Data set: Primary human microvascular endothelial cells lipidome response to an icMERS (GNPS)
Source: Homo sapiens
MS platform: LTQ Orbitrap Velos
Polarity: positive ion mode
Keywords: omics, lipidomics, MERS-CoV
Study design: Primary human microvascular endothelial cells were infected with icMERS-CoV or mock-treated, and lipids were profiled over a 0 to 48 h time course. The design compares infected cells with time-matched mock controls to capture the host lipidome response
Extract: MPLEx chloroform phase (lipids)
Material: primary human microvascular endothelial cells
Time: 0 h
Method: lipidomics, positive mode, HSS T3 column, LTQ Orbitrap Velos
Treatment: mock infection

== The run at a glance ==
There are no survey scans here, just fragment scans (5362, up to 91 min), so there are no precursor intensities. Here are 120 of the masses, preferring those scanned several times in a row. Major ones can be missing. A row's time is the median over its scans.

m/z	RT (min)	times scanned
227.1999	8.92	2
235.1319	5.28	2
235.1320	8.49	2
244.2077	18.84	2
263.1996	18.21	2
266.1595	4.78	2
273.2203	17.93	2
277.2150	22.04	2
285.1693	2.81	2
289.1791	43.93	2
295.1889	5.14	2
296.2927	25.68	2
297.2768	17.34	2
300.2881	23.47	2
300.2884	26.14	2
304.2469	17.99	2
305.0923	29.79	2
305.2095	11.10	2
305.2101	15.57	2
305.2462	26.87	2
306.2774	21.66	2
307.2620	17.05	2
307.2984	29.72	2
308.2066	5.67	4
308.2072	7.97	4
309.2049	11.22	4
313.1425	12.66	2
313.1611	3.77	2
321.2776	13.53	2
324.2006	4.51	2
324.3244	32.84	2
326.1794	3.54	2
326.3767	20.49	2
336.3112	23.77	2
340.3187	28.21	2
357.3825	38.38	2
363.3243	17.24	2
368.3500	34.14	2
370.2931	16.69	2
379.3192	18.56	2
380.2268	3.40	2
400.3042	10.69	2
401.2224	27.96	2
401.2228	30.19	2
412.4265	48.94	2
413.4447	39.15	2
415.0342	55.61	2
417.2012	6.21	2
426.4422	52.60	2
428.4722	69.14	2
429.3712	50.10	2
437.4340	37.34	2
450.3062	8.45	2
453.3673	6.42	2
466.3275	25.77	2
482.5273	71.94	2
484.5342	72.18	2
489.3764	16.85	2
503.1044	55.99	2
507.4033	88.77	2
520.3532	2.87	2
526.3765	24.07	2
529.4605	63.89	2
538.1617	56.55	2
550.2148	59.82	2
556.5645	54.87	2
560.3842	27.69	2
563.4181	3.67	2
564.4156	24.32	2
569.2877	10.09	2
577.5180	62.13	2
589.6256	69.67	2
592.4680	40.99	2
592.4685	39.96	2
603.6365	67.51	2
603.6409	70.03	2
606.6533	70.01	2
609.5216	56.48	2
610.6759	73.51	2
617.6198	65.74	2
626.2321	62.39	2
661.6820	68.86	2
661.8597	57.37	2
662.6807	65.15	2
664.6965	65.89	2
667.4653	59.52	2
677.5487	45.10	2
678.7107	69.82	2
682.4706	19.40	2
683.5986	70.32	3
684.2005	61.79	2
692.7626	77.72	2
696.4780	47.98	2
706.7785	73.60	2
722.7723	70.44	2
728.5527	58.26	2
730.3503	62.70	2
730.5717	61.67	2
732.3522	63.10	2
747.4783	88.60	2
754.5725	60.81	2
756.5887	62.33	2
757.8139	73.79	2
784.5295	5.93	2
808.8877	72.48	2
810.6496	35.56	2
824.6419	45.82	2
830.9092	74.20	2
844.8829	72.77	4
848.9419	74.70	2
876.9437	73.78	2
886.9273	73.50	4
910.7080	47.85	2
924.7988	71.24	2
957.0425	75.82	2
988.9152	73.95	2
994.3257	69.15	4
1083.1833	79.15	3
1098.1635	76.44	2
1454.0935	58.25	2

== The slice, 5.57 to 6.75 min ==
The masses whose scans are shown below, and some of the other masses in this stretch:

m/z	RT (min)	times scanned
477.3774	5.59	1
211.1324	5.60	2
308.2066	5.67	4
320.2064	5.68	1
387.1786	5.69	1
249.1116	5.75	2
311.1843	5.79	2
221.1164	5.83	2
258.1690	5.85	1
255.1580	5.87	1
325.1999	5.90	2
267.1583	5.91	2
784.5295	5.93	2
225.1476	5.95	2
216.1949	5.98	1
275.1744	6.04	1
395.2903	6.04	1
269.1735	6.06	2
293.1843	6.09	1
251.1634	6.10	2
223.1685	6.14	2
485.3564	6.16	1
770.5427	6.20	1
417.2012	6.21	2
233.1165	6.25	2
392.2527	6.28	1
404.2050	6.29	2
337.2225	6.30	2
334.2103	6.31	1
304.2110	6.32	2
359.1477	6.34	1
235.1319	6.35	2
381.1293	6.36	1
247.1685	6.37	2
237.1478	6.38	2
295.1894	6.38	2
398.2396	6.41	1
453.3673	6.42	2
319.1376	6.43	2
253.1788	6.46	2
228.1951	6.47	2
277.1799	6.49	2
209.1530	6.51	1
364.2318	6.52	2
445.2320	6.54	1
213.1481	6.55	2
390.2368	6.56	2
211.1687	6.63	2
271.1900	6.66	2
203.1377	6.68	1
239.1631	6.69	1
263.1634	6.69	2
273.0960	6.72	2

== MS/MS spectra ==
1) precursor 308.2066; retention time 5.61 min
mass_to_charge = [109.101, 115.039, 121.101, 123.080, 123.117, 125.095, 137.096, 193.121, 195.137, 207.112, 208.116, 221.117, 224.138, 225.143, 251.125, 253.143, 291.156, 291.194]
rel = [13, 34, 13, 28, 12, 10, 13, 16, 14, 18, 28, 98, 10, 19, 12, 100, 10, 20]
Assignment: Not annotated.

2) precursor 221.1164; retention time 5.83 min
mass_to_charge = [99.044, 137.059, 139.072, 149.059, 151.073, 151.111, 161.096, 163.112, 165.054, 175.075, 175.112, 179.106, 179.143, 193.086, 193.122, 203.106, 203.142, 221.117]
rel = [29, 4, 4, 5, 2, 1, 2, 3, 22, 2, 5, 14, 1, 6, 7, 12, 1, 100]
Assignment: Fragment formulas: 203.106 C13H15O2+, 179.106 C11H15O2+, 165.054 C9H9O3+, 99.044 C5H7O2+. Composition C13H17O3+; not identified further.

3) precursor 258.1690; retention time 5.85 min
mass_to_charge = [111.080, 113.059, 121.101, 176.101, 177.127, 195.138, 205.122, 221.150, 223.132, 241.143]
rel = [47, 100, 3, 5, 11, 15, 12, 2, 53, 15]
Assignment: Fragment formulas: 241.143 C13H21O4+, 223.132 C13H19O3+, 205.122 C13H17O2+, 195.138 C12H19O2+, 113.059 C6H9O2+, 111.080 C7H11O+. Composition C13H24NO4+; not identified further. Likely class: Lactones.

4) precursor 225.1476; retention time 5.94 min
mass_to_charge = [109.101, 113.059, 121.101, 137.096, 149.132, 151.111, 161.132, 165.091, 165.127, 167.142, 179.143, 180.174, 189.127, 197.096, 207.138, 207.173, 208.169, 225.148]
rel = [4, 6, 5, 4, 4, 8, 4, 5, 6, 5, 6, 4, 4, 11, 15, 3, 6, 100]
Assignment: Fragment formulas: 207.138 C13H19O2+, 151.111 C10H15O+. Composition C13H21O3+; not identified further.

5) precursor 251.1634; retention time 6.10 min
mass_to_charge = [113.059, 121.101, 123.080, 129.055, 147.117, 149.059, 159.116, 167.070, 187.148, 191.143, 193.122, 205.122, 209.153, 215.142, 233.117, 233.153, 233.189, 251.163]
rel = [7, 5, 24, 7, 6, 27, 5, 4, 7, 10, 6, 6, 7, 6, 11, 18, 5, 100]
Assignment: Peaks explained: 233.153 C15H21O2+, 149.059 C9H9O2+, 123.080 C8H11O+. Composition C15H23O3+; not identified further.

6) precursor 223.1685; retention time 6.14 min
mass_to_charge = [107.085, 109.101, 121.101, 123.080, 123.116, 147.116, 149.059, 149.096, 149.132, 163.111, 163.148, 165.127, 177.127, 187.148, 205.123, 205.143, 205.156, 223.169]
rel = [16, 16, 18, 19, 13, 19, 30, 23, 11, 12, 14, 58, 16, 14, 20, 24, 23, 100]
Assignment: Fragments: 165.127 C11H17O+, 149.096 C10H13O+, 147.116 C11H15+, 123.080 C8H11O+, 121.101 C9H13+, 107.085 C8H11+. C14H23O2+; most likely C14H22O2 as [M+H]+. No structure assigned.

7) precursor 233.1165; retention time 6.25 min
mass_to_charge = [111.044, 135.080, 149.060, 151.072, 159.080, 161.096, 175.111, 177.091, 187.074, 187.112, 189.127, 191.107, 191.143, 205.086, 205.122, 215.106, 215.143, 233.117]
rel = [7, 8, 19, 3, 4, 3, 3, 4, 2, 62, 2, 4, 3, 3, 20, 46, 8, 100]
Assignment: Fragments: 215.106 C14H15O2+, 187.112 C13H15O+. Composition C14H17O3+; not identified further.

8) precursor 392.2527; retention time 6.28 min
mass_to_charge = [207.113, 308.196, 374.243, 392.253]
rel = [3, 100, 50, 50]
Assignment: Peaks explained: 374.243 C21H32N3O3+, 308.196 C16H26N3O3+. C21H34N3O4+; most likely C21H33N3O4 as [M+H]+. No structure assigned.
Candidates for C21H33N3O4 [M+H]+, with the chance of each: CC(C)(C)C(=O)Nc1cc(NC(=O)C(C)(C)C)c(O)c(NC(=O)C(C)(C)C)c1 (in silico), p=0.04; CC(C)CC(=O)Nc1cc(NC(=O)CC(C)C)c(O)c(NC(=O)CC(C)C)c1 (in silico), p=0.04; CCCCC(=O)Nc1cc(NC(=O)CCCC)c(O)c(NC(=O)CCCC)c1 (in silico), p=0.03; not listed, p=0.89

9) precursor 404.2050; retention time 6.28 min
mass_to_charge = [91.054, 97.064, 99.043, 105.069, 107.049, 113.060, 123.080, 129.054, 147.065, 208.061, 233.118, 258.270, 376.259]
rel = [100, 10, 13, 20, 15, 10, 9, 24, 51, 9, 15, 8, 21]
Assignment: Fragment formulas: 233.118 C14H17O3+, 147.065 C6H11O4+, 129.054 C6H9O3+, 107.049 C7H7O+, 105.069 C8H9+, 91.054 C7H7+. C22H30NO6+; most likely C22H26O6 as [M+NH4]+. No structure assigned.

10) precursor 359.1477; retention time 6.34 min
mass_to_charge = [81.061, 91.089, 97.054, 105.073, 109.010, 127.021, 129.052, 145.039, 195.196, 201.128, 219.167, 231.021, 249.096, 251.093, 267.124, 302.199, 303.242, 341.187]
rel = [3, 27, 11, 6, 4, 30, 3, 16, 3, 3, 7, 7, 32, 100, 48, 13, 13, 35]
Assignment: Composition C20H23O6+; not identified further. This scan alone may not settle the call. Much of the strong signal is not assigned to this ion.

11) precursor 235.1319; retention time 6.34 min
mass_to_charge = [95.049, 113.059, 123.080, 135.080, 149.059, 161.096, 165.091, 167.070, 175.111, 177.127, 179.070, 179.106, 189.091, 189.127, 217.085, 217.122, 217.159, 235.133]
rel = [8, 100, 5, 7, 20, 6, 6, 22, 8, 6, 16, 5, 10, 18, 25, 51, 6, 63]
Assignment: Fragments: 217.122 C14H17O2+, 167.070 C9H11O3+, 113.059 C6H9O2+. Composition C14H19O3+; not identified further.

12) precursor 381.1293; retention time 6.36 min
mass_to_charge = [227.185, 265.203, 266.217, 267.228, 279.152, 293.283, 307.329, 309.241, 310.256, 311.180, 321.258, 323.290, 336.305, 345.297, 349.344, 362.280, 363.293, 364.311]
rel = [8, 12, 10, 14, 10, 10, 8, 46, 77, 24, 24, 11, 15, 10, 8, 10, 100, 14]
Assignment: Best ion formula, uncertain: C20H22NaO6+. Much of the strong signal is not assigned to this ion.

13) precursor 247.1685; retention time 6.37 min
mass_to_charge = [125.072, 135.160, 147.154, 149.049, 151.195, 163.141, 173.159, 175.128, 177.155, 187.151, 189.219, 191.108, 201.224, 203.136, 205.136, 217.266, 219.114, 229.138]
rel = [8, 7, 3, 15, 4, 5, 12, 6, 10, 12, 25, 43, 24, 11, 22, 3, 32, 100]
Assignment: Composition C16H23O2+; not identified further. This scan alone may not settle the call. Much of the strong signal is not assigned to this ion.

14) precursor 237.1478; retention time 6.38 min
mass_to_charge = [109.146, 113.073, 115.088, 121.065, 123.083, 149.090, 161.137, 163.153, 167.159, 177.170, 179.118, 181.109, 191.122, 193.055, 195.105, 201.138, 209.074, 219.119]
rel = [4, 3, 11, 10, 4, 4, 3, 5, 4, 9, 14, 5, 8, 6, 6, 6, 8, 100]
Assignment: Composition C14H21O3+; not identified further. This scan alone may not settle the call. Much of the strong signal is not assigned to this ion.

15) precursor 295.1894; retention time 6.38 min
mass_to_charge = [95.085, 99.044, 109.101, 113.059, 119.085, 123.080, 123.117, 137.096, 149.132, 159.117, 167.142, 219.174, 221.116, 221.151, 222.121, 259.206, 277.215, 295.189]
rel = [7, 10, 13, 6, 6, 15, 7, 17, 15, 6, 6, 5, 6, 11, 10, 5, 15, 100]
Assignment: Peaks explained: 149.132 C11H17+, 137.096 C9H13O+, 123.080 C8H11O+, 109.101 C8H13+. Composition C17H27O4+; not identified further.

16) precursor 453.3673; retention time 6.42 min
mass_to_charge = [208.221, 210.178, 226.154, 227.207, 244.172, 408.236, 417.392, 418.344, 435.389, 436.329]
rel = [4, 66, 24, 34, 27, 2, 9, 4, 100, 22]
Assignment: Best ion formula, uncertain: C26H49N2O4+. This scan alone may not settle the call. Much of the strong signal is not assigned to this ion.

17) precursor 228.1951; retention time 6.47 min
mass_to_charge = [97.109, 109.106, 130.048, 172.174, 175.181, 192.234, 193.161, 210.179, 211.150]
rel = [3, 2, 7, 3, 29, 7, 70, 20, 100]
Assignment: Composition C13H26NO2+; not identified further. This scan alone may not settle the call. Much of the strong signal is not assigned to this ion.

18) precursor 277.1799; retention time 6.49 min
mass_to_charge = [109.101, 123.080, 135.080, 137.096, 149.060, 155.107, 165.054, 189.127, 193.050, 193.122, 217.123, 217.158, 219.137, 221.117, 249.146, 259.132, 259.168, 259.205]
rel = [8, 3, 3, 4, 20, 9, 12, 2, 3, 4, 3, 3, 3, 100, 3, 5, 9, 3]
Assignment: Fragments: 259.168 C17H23O2+, 221.117 C13H17O3+, 165.054 C9H9O3+, 155.107 C9H15O2+, 149.060 C9H9O2+, 109.101 C8H13+. C17H25O3+; most likely C17H24O3 as [M+H]+. No structure assigned.

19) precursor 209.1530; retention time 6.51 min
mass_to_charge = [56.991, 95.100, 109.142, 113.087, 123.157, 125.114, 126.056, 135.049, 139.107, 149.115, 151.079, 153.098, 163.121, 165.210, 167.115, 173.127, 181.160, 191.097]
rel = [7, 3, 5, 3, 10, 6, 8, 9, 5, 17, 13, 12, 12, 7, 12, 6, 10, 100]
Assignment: Best ion formula, uncertain: C13H21O2+. Another ion of the same compound would help confirm this. Much of the strong signal is not assigned to this ion.

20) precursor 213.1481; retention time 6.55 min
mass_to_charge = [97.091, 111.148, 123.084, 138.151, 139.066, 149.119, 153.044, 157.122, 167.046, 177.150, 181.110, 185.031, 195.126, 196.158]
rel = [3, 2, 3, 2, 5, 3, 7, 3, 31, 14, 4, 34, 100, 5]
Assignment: Composition C12H21O3+; not identified further. This scan alone may not settle the call. Much of the strong signal is not assigned to this ion.

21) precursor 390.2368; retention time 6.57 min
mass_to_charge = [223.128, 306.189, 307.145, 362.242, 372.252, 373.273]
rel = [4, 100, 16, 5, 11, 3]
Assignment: Composition C21H32N3O4+; not identified further. This scan alone may not settle the call. Much of the strong signal is not assigned to this ion.

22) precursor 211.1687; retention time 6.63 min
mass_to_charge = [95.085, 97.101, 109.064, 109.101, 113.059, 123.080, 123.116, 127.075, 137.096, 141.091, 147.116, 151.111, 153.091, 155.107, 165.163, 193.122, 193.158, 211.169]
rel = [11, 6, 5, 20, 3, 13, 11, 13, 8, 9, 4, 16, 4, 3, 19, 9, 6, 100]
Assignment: Assigned product ions: 165.163 C12H21+, 151.111 C10H15O+, 127.075 C7H11O2+, 109.101 C8H13+. C13H23O2+; most likely C13H22O2 as [M+H]+. No structure assigned.

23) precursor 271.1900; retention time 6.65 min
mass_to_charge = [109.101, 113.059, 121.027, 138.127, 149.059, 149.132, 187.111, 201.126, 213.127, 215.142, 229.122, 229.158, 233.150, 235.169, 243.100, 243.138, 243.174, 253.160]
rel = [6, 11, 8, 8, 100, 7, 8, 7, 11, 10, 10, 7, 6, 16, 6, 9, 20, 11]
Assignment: Best ion formula, uncertain: C15H27O4+. The call may need more than this one scan.

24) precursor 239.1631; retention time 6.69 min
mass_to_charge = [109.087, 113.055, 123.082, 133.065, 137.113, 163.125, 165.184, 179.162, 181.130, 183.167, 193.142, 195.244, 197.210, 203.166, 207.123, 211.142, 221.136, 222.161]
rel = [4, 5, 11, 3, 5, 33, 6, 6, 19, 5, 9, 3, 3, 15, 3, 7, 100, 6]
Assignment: Best ion formula, uncertain: C14H23O3+. The call may need more than this one scan. Much of the strong signal is not assigned to this ion.

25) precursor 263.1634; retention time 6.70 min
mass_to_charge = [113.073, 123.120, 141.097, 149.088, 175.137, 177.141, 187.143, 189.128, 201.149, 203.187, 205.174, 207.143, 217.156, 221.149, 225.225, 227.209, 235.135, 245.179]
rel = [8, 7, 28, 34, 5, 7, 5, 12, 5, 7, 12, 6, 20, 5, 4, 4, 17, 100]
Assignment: Composition C16H23O3+; not identified further. This scan alone may not settle the call. Much of the strong signal is not assigned to this ion.

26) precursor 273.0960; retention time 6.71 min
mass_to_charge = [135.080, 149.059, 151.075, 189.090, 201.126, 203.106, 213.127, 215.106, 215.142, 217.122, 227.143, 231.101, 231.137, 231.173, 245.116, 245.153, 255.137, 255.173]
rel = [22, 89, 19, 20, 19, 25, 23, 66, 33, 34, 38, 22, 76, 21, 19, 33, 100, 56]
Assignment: Not annotated.

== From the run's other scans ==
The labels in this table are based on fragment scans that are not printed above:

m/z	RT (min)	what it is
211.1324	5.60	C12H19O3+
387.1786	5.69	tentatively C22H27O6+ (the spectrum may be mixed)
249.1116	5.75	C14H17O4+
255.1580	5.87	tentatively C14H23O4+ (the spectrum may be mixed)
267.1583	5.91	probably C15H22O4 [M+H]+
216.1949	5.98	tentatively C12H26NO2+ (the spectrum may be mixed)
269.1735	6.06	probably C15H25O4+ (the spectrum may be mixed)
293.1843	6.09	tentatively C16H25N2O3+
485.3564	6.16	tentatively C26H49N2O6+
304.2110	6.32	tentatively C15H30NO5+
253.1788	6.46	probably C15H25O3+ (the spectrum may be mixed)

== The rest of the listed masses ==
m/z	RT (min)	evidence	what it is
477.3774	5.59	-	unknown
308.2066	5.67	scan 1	unknown
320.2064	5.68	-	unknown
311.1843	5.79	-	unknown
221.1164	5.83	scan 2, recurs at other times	C13H17O3+ (perhaps background, or a peak's tail)
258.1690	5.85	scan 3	C13H24NO4+
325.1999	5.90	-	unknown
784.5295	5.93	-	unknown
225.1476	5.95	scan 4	C13H21O3+
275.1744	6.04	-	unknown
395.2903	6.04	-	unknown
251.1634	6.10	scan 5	C15H23O3+
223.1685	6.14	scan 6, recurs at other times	probably C14H22O2 [M+H]+ (perhaps background, or a peak's tail)
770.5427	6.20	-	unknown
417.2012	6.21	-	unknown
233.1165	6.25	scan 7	C14H17O3+
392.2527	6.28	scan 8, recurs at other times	probably C21H33N3O4 [M+H]+ (perhaps background, or a peak's tail)
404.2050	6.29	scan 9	probably C22H26O6 [M+NH4]+
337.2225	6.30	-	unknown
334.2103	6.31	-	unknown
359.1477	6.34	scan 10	probably C20H23O6+ (the spectrum may be mixed)
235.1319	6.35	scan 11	C14H19O3+
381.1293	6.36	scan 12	tentatively C20H22NaO6+ (the spectrum may be mixed)
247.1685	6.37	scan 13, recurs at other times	probably C16H23O2+ (the spectrum may be mixed) (perhaps background, or a peak's tail)
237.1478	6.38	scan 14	probably C14H21O3+ (the spectrum may be mixed)
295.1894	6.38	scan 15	C17H27O4+
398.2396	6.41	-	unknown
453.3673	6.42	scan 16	tentatively C26H49N2O4+ (the spectrum may be mixed)
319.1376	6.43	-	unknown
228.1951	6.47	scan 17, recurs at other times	probably C13H26NO2+ (the spectrum may be mixed) (perhaps background, or a peak's tail)
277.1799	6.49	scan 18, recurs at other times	probably C17H24O3 [M+H]+ (perhaps background, or a peak's tail)
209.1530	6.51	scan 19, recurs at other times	tentatively C13H21O2+ (the spectrum may be mixed) (perhaps background, or a peak's tail)
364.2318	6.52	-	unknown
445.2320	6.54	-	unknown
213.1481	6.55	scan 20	probably C12H21O3+ (the spectrum may be mixed)
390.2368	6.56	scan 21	probably C21H32N3O4+ (the spectrum may be mixed)
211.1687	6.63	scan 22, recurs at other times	probably C13H22O2 [M+H]+ (perhaps background, or a peak's tail)
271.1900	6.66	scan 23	tentatively C15H27O4+
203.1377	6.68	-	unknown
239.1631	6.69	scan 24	tentatively C14H23O3+ (the spectrum may be mixed)
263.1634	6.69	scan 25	probably C16H23O3+ (the spectrum may be mixed)
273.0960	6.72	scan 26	unknown